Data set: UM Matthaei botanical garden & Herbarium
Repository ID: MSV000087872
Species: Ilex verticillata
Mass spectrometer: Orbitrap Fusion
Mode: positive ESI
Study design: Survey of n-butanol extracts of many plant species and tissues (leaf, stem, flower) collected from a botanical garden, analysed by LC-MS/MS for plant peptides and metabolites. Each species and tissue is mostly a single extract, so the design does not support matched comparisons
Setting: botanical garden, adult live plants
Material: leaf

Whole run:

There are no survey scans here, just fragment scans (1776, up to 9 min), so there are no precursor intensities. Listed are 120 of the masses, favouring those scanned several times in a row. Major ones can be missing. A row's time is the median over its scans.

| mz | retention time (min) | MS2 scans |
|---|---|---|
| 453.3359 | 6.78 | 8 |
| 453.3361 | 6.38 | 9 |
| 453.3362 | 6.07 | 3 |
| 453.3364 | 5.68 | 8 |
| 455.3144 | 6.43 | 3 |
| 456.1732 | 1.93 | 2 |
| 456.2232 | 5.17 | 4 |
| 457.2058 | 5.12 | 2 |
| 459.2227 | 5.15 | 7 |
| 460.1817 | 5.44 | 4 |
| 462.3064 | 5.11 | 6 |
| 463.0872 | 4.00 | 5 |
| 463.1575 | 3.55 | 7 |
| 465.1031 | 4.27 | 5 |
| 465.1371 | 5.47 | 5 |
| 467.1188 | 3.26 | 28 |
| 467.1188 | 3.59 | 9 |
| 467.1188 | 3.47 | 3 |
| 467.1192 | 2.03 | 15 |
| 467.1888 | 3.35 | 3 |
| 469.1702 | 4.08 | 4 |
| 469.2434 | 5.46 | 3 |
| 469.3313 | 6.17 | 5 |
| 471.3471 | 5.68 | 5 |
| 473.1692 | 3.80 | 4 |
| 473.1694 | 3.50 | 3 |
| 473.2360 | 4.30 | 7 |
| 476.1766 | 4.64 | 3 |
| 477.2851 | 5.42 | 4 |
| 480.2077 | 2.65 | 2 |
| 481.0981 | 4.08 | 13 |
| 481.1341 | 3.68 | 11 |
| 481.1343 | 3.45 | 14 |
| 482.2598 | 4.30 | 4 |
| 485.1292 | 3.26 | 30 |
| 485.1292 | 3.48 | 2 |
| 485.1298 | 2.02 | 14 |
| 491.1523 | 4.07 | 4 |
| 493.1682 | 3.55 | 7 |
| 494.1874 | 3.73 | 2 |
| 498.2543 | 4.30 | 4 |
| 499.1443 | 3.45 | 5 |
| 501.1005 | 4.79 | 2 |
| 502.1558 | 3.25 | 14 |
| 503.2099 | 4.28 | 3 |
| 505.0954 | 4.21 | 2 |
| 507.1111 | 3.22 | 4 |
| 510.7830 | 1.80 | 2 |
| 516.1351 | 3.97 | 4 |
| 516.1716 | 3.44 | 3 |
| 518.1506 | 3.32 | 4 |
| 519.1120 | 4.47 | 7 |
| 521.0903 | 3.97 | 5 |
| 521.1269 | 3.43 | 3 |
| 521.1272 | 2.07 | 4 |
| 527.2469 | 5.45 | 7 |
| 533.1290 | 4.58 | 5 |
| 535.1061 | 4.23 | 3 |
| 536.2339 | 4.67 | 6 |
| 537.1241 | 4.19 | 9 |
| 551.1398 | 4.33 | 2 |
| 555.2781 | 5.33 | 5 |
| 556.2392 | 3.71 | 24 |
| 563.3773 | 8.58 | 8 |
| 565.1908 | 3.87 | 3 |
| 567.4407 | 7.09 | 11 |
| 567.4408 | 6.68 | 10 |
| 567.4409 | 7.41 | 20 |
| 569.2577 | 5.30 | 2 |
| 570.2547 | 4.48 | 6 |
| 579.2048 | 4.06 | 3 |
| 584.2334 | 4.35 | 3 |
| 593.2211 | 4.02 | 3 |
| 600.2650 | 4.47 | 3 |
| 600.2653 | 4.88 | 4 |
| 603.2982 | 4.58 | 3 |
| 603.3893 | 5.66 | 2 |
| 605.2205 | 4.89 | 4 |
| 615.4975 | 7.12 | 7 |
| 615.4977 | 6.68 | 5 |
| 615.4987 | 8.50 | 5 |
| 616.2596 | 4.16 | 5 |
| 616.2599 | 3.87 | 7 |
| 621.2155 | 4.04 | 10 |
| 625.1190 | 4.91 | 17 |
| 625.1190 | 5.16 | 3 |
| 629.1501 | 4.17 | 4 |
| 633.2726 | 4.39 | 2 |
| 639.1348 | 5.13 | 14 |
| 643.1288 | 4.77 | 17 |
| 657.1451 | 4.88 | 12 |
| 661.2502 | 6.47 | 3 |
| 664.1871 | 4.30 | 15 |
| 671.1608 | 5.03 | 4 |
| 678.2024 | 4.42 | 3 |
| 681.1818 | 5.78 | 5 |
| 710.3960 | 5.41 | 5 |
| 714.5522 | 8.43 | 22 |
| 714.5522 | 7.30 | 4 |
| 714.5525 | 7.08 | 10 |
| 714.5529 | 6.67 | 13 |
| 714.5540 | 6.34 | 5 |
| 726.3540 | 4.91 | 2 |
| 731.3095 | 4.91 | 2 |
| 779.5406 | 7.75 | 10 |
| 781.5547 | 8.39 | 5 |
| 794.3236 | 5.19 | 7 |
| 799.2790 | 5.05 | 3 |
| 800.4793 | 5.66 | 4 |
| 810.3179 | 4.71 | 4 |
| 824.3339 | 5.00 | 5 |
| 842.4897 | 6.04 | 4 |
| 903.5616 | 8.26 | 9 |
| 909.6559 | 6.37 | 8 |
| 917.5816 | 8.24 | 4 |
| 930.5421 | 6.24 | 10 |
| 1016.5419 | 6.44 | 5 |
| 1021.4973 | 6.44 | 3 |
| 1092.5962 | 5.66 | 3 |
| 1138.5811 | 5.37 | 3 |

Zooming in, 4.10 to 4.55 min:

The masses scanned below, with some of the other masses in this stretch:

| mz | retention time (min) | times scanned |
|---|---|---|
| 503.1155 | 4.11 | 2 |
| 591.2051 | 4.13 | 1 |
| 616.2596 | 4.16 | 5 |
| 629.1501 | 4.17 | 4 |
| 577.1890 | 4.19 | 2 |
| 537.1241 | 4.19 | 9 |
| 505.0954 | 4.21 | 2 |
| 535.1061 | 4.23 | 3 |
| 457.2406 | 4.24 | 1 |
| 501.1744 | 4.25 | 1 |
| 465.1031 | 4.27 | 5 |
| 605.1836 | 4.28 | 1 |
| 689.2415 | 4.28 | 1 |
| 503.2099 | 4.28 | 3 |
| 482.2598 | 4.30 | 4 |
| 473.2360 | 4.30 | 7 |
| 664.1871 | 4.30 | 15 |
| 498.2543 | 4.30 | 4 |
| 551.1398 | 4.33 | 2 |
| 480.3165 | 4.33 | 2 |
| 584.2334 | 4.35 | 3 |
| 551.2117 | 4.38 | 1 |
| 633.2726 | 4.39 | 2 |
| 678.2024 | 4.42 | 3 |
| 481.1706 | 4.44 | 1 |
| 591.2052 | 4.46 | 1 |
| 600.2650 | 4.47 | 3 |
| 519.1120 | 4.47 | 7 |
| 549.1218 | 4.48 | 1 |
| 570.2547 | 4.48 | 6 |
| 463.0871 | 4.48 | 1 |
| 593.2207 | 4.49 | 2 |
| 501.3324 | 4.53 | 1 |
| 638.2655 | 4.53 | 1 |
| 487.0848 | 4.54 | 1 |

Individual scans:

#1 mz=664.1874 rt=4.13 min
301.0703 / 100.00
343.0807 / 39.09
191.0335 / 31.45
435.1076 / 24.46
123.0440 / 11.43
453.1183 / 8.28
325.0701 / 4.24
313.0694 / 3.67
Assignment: Likely formula C30H30O16 ([M+NH4]+, ion C30H34NO16+). (p = 0.99).
Peaks:
- 123.0440 C7H7O2+
- 191.0335 C10H7O4+
- 301.0703 C16H13O6+
- 325.0701 C18H13O6+
- 343.0807 C18H15O7+
- 435.1076 C24H19O8+
- 453.1183 C24H21O9+

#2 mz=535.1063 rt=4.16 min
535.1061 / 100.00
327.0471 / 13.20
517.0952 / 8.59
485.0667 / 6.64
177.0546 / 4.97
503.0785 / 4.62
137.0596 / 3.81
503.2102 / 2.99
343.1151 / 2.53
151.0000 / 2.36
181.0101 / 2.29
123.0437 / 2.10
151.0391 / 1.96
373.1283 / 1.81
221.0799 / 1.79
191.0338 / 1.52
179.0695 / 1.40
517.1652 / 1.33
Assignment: Tentative composition C22H24NaO14+. (p = 0.73).
Peaks:
- 123.0437 C7H7O2+
- 137.0596 C8H9O2+
- 151.0000 C5H4NaO4+
- 151.0391 C8H7O3+
- 177.0546 C10H9O3+
- 179.0695 C10H11O3+
- 181.0101 C6H6NaO5+
- 191.0338 C10H7O4+
- 221.0799 C12H13O4+
- 327.0471 C15H12NaO7+
- 343.1151 C17H20NaO6+ (loss of C5H4O8)
- 373.1283 C20H21O7+ (loss of C2H3NaO7)
- 503.0785 C21H20NaO13+ (loss of CH4O)
- 517.0952 C22H22NaO13+ (loss of H2O)
- 535.1061 C22H24NaO14+ precursor

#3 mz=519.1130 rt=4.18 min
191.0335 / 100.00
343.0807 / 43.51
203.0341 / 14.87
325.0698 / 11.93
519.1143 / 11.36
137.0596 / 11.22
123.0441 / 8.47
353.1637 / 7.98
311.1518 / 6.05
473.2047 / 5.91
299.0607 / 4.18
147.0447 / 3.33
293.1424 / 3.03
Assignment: Likely formula C24H22O13 ([M+H]+, ion C24H23O13+). (p = 0.95).
Peaks:
- 123.0441 C7H7O2+
- 137.0596 C8H9O2+
- 191.0335 C10H7O4+
- 203.0341 C11H7O4+
- 299.0607 C9H15O11+
- 325.0698 C18H13O6+ (loss of C6H10O7)
- 343.0807 C18H15O7+ (loss of C6H8O6)
- 519.1143 C24H23O13+ precursor

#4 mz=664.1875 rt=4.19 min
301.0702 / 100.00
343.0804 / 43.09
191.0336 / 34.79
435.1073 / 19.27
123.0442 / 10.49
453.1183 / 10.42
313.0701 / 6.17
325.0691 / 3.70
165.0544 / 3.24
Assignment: Likely formula C30H30O16 ([M+NH4]+, ion C30H34NO16+). (p = 0.99).
Peaks:
- 123.0442 C7H7O2+
- 191.0336 C10H7O4+
- 301.0702 C16H13O6+
- 313.0701 C17H13O6+
- 343.0804 C18H15O7+
- 435.1073 C24H19O8+
- 453.1183 C24H21O9+

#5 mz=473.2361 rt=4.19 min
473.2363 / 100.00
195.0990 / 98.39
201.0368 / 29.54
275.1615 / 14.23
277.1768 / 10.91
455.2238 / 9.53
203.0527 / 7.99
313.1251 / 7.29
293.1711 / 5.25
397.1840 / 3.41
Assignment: Likely formula C21H38O10 ([M+Na]+, ion C21H38NaO10+). (p = 0.99).
Peaks:
- 195.0990 C9H16NaO3+
- 201.0368 C6H10NaO6+
- 203.0527 C6H12NaO6+
- 275.1615 C15H24NaO3+ (loss of C6H14O7)
- 277.1768 C15H26NaO3+ (loss of C6H12O7)
- 293.1711 C15H26NaO4+ (loss of C6H12O6)
- 313.1251 C13H22NaO7+ (loss of C8H16O3)
- 455.2238 C21H36NaO9+ (loss of H2O)
- 473.2363 C21H38NaO10+ precursor

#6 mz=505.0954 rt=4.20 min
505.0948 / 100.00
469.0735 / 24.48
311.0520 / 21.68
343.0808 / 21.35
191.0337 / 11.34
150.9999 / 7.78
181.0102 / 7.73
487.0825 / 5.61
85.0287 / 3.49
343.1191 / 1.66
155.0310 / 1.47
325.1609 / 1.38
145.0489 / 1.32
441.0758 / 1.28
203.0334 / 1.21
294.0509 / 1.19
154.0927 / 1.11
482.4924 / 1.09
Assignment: Likely formula C21H22O13 ([M+Na]+, ion C21H22NaO13+). (p = 0.70).
Peaks:
- 85.0287 C4H5O2+
- 145.0489 C6H9O4+
- 150.9999 C5H4NaO4+
- 155.0310 C5H8NaO4+
- 181.0102 C6H6NaO5+
- 191.0337 C10H7O4+
- 203.0334 C11H7O4+
- 311.0520 C15H12NaO6+ (loss of C6H10O7)
- 343.1191 C19H19O6+ (loss of C2H3NaO7)
- 505.0948 C21H22NaO13+ precursor

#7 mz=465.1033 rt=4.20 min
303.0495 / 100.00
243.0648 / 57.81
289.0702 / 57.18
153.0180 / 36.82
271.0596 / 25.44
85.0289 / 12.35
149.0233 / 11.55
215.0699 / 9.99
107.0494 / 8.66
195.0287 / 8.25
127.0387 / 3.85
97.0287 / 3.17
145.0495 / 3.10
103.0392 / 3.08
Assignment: Composition C21H21O12+; not identified further. (p = 1.00).
Peaks:
- 85.0289 C4H5O2+
- 107.0494 C7H7O+
- 149.0233 C8H5O3+
- 153.0180 C7H5O4+
- 195.0287 C9H7O5+
- 215.0699 C13H11O3+
- 243.0648 C14H11O4+
- 271.0596 C15H11O5+ (loss of C6H10O7)
- 289.0702 C15H13O6+ (loss of C6H8O6)
- 303.0495 C15H11O7+ (loss of C6H10O5)

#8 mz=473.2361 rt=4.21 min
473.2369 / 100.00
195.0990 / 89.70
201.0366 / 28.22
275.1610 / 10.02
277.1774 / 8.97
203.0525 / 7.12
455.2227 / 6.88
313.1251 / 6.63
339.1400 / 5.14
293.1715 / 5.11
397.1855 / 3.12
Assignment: Likely formula C21H38O10 ([M+Na]+, ion C21H38NaO10+). (p = 0.99).
Peaks:
- 195.0990 C9H16NaO3+
- 201.0366 C6H10NaO6+
- 203.0525 C6H12NaO6+
- 275.1610 C15H24NaO3+ (loss of C6H14O7)
- 277.1774 C15H26NaO3+ (loss of C6H12O7)
- 293.1715 C15H26NaO4+ (loss of C6H12O6)
- 313.1251 C13H22NaO7+ (loss of C8H16O3)
- 339.1400 C15H24NaO7+ (loss of C6H14O3)
- 473.2369 C21H38NaO10+ precursor

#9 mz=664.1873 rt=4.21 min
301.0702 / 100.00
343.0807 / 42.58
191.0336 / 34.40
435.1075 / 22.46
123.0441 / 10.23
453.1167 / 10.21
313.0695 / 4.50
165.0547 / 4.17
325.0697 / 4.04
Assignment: Likely formula C30H30O16 ([M+NH4]+, ion C30H34NO16+). (p = 0.99).
Peaks:
- 123.0441 C7H7O2+
- 165.0547 C9H9O3+
- 191.0336 C10H7O4+
- 301.0702 C16H13O6+
- 313.0695 C17H13O6+
- 325.0697 C18H13O6+
- 343.0807 C18H15O7+
- 435.1075 C24H19O8+
- 453.1167 C24H21O9+

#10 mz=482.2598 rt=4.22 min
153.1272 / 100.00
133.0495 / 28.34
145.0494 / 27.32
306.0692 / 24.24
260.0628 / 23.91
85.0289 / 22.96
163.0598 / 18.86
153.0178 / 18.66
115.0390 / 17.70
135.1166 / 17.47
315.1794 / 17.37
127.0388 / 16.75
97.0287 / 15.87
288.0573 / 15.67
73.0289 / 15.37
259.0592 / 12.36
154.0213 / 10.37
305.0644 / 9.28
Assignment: Likely formula C21H36O11 ([M+NH4]+, ion C21H40NO11+). (p = 0.94).
Peaks:
- 73.0289 C3H5O2+
- 85.0289 C4H5O2+
- 97.0287 C5H5O2+
- 115.0390 C5H7O3+
- 127.0388 C6H7O3+
- 133.0495 C5H9O4+
- 135.1166 C10H15+
- 145.0494 C6H9O4+
- 153.0178 C7H5O4+
- 153.1272 C10H17O+
- 163.0598 C6H11O5+
- 259.0592 C14H11O5+
- 288.0573 C7H14NO11+ (loss of C14H26)
- 315.1794 C16H27O6+ (loss of C5H13NO5)

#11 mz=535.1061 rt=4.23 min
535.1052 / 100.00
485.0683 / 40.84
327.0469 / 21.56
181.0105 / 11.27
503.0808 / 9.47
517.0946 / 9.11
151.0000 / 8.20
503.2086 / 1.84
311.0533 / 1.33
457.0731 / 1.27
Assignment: Likely formula C22H24O14 ([M+Na]+, ion C22H24NaO14+). (p = 0.79).
Peaks:
- 151.0000 C5H4NaO4+
- 181.0105 C6H6NaO5+
- 327.0469 C15H12NaO7+
- 503.0808 C21H20NaO13+ (loss of CH4O)
- 517.0946 C22H22NaO13+ (loss of H2O)
- 535.1052 C22H24NaO14+ precursor

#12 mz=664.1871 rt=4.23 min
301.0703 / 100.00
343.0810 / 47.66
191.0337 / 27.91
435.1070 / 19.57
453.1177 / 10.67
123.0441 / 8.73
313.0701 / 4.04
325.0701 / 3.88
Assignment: Likely formula C30H30O16 ([M+NH4]+, ion C30H34NO16+). (p = 0.99).
Peaks:
- 123.0441 C7H7O2+
- 191.0337 C10H7O4+
- 301.0703 C16H13O6+
- 313.0701 C17H13O6+
- 343.0810 C18H15O7+
- 435.1070 C24H19O8+
- 453.1177 C24H21O9+

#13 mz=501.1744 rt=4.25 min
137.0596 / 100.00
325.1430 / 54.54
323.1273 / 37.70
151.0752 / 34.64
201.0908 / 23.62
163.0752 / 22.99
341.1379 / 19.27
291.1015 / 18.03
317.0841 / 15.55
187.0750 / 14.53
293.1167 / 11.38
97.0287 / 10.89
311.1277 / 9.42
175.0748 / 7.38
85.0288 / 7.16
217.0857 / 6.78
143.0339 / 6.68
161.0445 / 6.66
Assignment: Tentative composition C26H29O10+. Another ion of the same compound would help confirm this. (p = 0.60).
Peaks:
- 85.0288 C4H5O2+
- 97.0287 C5H5O2+
- 137.0596 C8H9O2+
- 143.0339 C6H7O4+
- 151.0752 C9H11O2+
- 161.0445 C6H9O5+
- 163.0752 C10H11O2+
- 175.0748 C11H11O2+
- 187.0750 C12H11O2+
- 201.0908 C13H13O2+
- 217.0857 C13H13O3+
- 291.1015 C19H15O3+
- 293.1167 C19H17O3+
- 311.1277 C19H19O4+ (loss of C7H10O6)
- 323.1273 C20H19O4+ (loss of C6H10O6)
- 325.1430 C20H21O4+ (loss of C6H8O6)
- 341.1379 C20H21O5+ (loss of C6H8O5)

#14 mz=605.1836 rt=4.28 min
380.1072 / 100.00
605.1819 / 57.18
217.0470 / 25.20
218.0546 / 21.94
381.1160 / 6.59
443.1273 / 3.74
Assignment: Likely formula C27H34O14 ([M+Na]+, ion C27H34NaO14+). (p = 0.96).
Possible structures for C27H34O14 [M+Na]+ (probability):
- COc1cc(C(=O)C(CO)Oc2c(OC)cc(C=CCO)cc2OC2OC(CO)C(O)C(O)C2O)cc(OC)c1O (in silico): 0.11
- COc1cc(C=CCO)cc2c1OC(CO)C(c1cc(OC)c(OC3OC(CO)C(O)C(O)C3O)c(OC)c1O)O2 (in silico): 0.04
- not listed: 0.85
Peaks:
- 217.0470 C10H10NaO4+
- 218.0546 C10H11NaO4+•
- 380.1072 C16H21NaO9+•
- 381.1160 C16H22NaO9+
- 605.1819 C27H34NaO14+ precursor

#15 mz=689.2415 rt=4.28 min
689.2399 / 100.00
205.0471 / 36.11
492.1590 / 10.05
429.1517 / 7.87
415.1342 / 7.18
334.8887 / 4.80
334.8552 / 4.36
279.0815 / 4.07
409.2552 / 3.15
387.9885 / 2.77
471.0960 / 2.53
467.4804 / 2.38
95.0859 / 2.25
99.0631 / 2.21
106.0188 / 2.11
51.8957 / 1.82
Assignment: Tentative composition C32H42NaO15+. (p = 0.69).
Peaks:
- 95.0859 C7H11+
- 205.0471 C9H10NaO4+
- 279.0815 C21H11O+
- 429.1517 C21H26NaO8+
- 492.1590 C22H29NaO11+•
- 689.2399 C32H42NaO15+ precursor

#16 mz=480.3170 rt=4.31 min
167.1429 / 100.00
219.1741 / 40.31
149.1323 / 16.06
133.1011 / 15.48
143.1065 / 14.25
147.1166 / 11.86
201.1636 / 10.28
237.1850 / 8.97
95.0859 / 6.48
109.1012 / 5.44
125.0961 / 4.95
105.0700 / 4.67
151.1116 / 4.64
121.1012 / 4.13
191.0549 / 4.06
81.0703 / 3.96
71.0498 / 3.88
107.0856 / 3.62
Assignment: Likely formula C23H42O9 ([M+NH4]+, ion C23H46NO9+). (p = 0.93).
Peaks:
- 95.0859 C7H11+
- 105.0700 C8H9+
- 109.1012 C8H13+
- 121.1012 C9H13+
- 125.0961 C8H13O+
- 133.1011 C10H13+
- 143.1065 C8H15O2+
- 147.1166 C11H15+
- 149.1323 C11H17+
- 151.1116 C10H15O+
- 167.1429 C11H19O+
- 191.0549 C7H11O6+
- 201.1636 C15H21+
- 219.1741 C15H23O+
- 237.1850 C15H25O2+

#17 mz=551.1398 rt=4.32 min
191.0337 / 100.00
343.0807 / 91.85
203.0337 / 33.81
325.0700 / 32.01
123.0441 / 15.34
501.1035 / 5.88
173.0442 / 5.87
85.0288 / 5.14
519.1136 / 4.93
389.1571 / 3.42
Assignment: Likely formula C25H26O14 ([M+H]+, ion C25H27O14+). (p = 0.99).
Peaks:
- 85.0288 C4H5O2+
- 123.0441 C7H7O2+
- 173.0442 C7H9O5+
- 191.0337 C10H7O4+
- 203.0337 C11H7O4+
- 325.0700 C18H13O6+
- 343.0807 C18H15O7+
- 501.1035 C24H21O12+
- 519.1136 C24H23O13+ (loss of CH4O)

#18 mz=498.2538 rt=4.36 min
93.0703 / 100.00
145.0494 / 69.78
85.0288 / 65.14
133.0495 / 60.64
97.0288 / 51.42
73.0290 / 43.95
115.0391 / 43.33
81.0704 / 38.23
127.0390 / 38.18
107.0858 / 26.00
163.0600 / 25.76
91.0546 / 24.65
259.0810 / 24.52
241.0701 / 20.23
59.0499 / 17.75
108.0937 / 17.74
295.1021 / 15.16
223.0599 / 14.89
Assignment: Likely formula C21H36O12 ([M+NH4]+, ion C21H40NO12+). (p = 0.98).
Peaks:
- 59.0499 C3H7O+
- 73.0290 C3H5O2+
- 81.0704 C6H9+
- 85.0288 C4H5O2+
- 91.0546 C7H7+
- 93.0703 C7H9+
- 97.0288 C5H5O2+
- 107.0858 C8H11+
- 115.0391 C5H7O3+
- 127.0390 C6H7O3+
- 133.0495 C5H9O4+
- 145.0494 C6H9O4+
- 163.0600 C6H11O5+
- 223.0599 C11H11O5+
- 241.0701 C11H13O6+
- 259.0810 C11H15O7+
- 295.1021 C11H19O9+

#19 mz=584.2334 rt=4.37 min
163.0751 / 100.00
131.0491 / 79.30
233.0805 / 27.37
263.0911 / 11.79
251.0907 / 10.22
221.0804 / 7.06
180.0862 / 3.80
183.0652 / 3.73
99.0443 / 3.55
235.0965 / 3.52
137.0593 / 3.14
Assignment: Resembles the [M+NH4]+ spectrum of 8-Hydroxypinoresinol 4'-glucoside (COc1cc(C2OCC3C(c4ccc(OC5OC(CO)C(O)C(O)C5O)c(OC)c4)OCC23O)ccc1O, m/z 554.2232); the precursor differs by +CH2O. So [M+NH4]+ of C27H34O13. The link is tentative.
Peaks:
- 131.0491 C9H7O+
- 137.0593 C8H9O2+
- 163.0751 C10H11O2+
- 180.0862 C6H14NO5+
- 183.0652 C9H11O4+
- 221.0804 C12H13O4+
- 233.0805 C13H13O4+
- 235.0965 C13H15O4+
- 251.0907 C13H15O5+
- 263.0911 C14H15O5+

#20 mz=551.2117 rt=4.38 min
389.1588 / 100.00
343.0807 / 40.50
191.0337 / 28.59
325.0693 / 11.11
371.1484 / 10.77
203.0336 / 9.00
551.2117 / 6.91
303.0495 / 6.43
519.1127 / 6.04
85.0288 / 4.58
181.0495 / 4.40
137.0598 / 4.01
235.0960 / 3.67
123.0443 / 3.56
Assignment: Tentative composition C27H35O12+. (p = 0.66).
Peaks:
- 85.0288 C4H5O2+
- 137.0598 C8H9O2+
- 181.0495 C9H9O4+
- 191.0337 C10H7O4+
- 203.0336 C11H7O4+
- 303.0495 C15H11O7+
- 343.0807 C18H15O7+
- 371.1484 C21H23O6+ (loss of C6H12O6)
- 389.1588 C21H25O7+ (loss of C6H10O5)
- 551.2117 C27H35O12+ precursor

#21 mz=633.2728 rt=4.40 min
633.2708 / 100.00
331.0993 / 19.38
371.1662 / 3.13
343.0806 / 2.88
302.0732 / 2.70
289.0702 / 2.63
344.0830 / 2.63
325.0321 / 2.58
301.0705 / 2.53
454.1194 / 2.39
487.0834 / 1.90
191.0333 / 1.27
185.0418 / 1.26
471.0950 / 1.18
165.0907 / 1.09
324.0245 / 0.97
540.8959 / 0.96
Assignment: Tentative composition C32H42NO12+. What was isolated is the M+1 isotope of that ion. (p = 0.61)

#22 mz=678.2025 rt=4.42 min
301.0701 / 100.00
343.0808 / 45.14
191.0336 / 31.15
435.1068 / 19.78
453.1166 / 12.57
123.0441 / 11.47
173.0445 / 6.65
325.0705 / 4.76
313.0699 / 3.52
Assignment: Tentative composition C31H36NO16+. Another ion of the same compound would help confirm this. (p = 0.61).
Peaks:
- 123.0441 C7H7O2+
- 173.0445 C7H9O5+
- 191.0336 C10H7O4+
- 301.0701 C16H13O6+
- 325.0705 C18H13O6+
- 343.0808 C18H15O7+
- 435.1068 C24H19O8+
- 453.1166 C24H21O9+

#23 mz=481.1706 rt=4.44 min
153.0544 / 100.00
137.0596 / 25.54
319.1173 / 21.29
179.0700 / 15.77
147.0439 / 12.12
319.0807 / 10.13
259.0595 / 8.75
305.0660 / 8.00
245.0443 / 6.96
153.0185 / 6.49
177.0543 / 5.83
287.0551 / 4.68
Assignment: Composition C23H29O11+; not identified further. (p = 1.00).
Peaks:
- 137.0596 C8H9O2+
- 147.0439 C9H7O2+
- 153.0185 C7H5O4+
- 153.0544 C8H9O3+
- 177.0543 C10H9O3+
- 179.0700 C10H11O3+
- 245.0443 C13H9O5+
- 259.0595 C14H11O5+
- 287.0551 C15H11O6+ (loss of C8H18O5)
- 305.0660 C15H13O7+ (loss of C8H16O4)
- 319.0807 C16H15O7+ (loss of C7H14O4)
- 319.1173 C17H19O6+ (loss of C6H10O5)

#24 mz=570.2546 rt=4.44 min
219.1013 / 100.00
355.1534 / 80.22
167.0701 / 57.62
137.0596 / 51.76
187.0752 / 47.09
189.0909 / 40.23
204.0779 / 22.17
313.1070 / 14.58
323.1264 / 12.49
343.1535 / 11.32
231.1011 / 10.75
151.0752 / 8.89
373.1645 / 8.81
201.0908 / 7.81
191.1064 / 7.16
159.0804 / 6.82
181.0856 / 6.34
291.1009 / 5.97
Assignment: [M+NH4]+ of C27H36O12; a weak lead is COc1cc(CC2COC(c3cc(OC)c(OC4OC(CO)C(O)C(O)C4O)c(OC)c3)C2CO)ccc1O or something close to it. (p = 0.51). Class: Lignan glycosides.
Peaks:
- 137.0596 C8H9O2+
- 151.0752 C9H11O2+
- 159.0804 C11H11O+
- 167.0701 C9H11O3+
- 181.0856 C10H13O3+
- 187.0752 C12H11O2+
- 189.0909 C12H13O2+
- 191.1064 C12H15O2+
- 201.0908 C13H13O2+
- 204.0779 C12H12O3+•
- 219.1013 C13H15O3+
- 231.1011 C14H15O3+
- 291.1009 C19H15O3+
- 313.1070 C18H17O5+
- 343.1535 C20H23O5+
- 373.1645 C21H25O6+ (loss of C6H15NO6)

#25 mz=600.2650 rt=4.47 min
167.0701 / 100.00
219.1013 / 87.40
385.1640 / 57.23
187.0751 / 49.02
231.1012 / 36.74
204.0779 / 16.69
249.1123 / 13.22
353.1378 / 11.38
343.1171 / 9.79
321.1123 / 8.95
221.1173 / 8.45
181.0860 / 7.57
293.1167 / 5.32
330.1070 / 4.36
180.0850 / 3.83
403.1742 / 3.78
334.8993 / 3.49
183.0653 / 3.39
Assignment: Likely formula C28H38O13 ([M+NH4]+, ion C28H42NO13+). (p = 0.78).
Peaks:
- 167.0701 C9H11O3+
- 181.0860 C10H13O3+
- 187.0751 C12H11O2+
- 204.0779 C12H12O3+•
- 219.1013 C13H15O3+
- 221.1173 C13H17O3+
- 231.1012 C14H15O3+
- 249.1123 C14H17O4+
- 293.1167 C19H17O3+
- 321.1123 C20H17O4+

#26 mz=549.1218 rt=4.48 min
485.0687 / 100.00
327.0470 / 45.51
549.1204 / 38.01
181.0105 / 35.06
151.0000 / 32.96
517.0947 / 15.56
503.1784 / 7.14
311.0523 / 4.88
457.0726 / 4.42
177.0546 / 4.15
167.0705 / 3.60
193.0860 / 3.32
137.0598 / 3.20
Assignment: Tentative composition C23H26NaO14+. Another ion of the same compound would help confirm this. (p = 0.68).
Peaks:
- 151.0000 C5H4NaO4+
- 177.0546 C10H9O3+
- 181.0105 C6H6NaO5+
- 311.0523 C15H12NaO6+
- 327.0470 C15H12NaO7+
- 457.0726 C20H18NaO11+ (loss of C3H8O3)
- 517.0947 C22H22NaO13+ (loss of CH4O)
- 549.1204 C23H26NaO14+ precursor

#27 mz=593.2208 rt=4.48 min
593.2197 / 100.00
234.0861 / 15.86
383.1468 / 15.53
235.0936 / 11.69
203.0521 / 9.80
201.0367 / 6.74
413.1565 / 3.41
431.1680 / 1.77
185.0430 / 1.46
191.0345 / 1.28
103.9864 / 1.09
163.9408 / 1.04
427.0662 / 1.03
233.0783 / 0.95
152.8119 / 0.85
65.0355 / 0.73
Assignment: [M+Na]+ of C27H38O13; a weak lead is Rourinoside, COc1cc(C(OC2OC(CO)C(O)C(O)C2O)C(CO)Oc2c(OC)cc(CCCO)cc2OC)ccc1O or something close to it. (p = 0.52).
Possible structures for C27H38O13 [M+Na]+ (probability):
- Rourinoside, COc1cc(C(OC2OC(CO)C(O)C(O)C2O)C(CO)Oc2c(OC)cc(CCCO)cc2OC)ccc1O: 0.42
- not listed: 0.58
Peaks:
- 185.0430 C6H10NaO5+
- 191.0345 C10H7O4+
- 201.0367 C6H10NaO6+
- 203.0521 C6H12NaO6+
- 233.0783 C11H14NaO4+
- 234.0861 C11H15NaO4+•
- 235.0936 C11H16NaO4+
- 383.1468 C20H24NaO6+
- 413.1565 C21H26NaO7+ (loss of C6H12O6)
- 431.1680 C21H28NaO8+ (loss of C6H10O5)
- 593.2197 C27H38NaO13+ precursor

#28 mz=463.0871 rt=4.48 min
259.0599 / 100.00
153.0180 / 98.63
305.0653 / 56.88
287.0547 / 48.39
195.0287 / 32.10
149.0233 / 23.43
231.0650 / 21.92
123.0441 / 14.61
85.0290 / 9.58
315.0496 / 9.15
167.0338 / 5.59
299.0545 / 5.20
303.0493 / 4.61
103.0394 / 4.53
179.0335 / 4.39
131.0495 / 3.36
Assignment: Composition C21H19O12+; not identified further. (p = 1.00).
Peaks:
- 85.0290 C4H5O2+
- 103.0394 C4H7O3+
- 123.0441 C7H7O2+
- 149.0233 C8H5O3+
- 153.0180 C7H5O4+
- 167.0338 C8H7O4+
- 179.0335 C9H7O4+
- 195.0287 C9H7O5+
- 231.0650 C13H11O4+
- 259.0599 C14H11O5+
- 287.0547 C15H11O6+ (loss of C6H8O6)
- 299.0545 C16H11O6+ (loss of C5H8O6)
- 303.0493 C15H11O7+ (loss of C6H8O5)
- 305.0653 C15H13O7+ (loss of C6H6O5)
- 315.0496 C16H11O7+ (loss of C5H8O5)

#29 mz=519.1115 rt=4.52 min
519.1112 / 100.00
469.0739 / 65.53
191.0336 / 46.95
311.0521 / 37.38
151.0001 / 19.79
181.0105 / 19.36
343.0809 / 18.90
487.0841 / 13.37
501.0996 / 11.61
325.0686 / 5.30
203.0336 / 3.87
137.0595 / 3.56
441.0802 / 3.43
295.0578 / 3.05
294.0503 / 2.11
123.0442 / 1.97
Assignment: Tentative composition C22H24NaO13+. (p = 0.51).
Peaks:
- 137.0595 C8H9O2+
- 151.0001 C5H4NaO4+
- 181.0105 C6H6NaO5+
- 191.0336 C10H7O4+
- 203.0336 C11H7O4+
- 295.0578 C15H12NaO5+
- 311.0521 C15H12NaO6+
- 325.0686 C16H14NaO6+ (loss of C6H10O7)
- 487.0841 C21H20NaO12+ (loss of CH4O)
- 501.0996 C22H22NaO12+ (loss of H2O)
- 519.1112 C22H24NaO13+ precursor

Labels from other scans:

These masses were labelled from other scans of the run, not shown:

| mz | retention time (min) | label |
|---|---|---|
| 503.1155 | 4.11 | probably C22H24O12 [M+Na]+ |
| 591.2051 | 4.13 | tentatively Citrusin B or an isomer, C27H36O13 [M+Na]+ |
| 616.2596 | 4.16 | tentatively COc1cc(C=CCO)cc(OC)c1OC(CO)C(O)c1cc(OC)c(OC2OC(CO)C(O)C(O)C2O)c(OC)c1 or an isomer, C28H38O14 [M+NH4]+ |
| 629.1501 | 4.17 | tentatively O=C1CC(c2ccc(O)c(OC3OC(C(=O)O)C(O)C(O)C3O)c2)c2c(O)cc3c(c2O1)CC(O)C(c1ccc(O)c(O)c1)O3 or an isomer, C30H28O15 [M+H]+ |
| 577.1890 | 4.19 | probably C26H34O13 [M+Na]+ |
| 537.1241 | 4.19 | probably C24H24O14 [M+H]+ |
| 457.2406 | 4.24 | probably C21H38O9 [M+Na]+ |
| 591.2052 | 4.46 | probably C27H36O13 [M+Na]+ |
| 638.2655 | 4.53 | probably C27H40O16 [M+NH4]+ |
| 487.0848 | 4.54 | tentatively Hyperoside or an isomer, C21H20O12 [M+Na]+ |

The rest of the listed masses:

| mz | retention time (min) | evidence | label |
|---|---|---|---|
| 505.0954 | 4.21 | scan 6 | probably C21H22O13 [M+Na]+ |
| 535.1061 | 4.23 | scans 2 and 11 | probably C22H24O14 [M+Na]+ |
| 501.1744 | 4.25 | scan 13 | tentatively C26H29O10+ |
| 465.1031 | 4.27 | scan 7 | C21H21O12+ |
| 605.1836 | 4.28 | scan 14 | probably C27H34O14 [M+Na]+ |
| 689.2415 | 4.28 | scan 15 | tentatively C32H42NaO15+ |
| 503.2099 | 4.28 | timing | probably [M+Na]+ of the molecule that gives 498.2543 (C21H36O12) |
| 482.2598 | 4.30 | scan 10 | probably C21H36O11 [M+NH4]+ |
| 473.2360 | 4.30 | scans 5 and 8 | probably C21H38O10 [M+Na]+ |
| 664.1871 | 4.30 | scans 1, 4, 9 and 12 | probably C30H30O16 [M+NH4]+ |
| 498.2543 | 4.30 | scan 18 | probably C21H36O12 [M+NH4]+ |
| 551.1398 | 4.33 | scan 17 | probably C25H26O14 [M+H]+ |
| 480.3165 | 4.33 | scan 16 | probably C23H42O9 [M+NH4]+ |
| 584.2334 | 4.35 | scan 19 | probably C27H34O13 [M+NH4]+ |
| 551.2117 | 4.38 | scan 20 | tentatively C27H35O12+ |
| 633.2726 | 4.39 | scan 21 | perhaps an isotope peak of C32H42NO12+ |
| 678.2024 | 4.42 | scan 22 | tentatively C31H36NO16+ |
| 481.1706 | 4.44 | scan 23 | C23H29O11+ |
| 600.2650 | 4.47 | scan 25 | probably C28H38O13 [M+NH4]+ |
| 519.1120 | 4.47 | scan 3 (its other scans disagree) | probably C24H22O13 [M+H]+ |
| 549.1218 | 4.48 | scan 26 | tentatively C23H26NaO14+ |
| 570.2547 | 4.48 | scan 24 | tentatively COc1cc(CC2COC(c3cc(OC)c(OC4OC(CO)C(O)C(O)C4O)c(OC)c3)C2CO)ccc1O or an isomer, C27H36O12 [M+NH4]+ |
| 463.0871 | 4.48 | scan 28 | C21H19O12+ |
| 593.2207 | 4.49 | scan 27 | tentatively Rourinoside or an isomer, C27H38O13 [M+Na]+ |
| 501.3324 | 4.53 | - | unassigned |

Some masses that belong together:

- At 4.30 min, 2 masses probably come from one molecule, C21H36O12: 498.2543 [M+NH4]+ and 503.2099 [M+Na]+.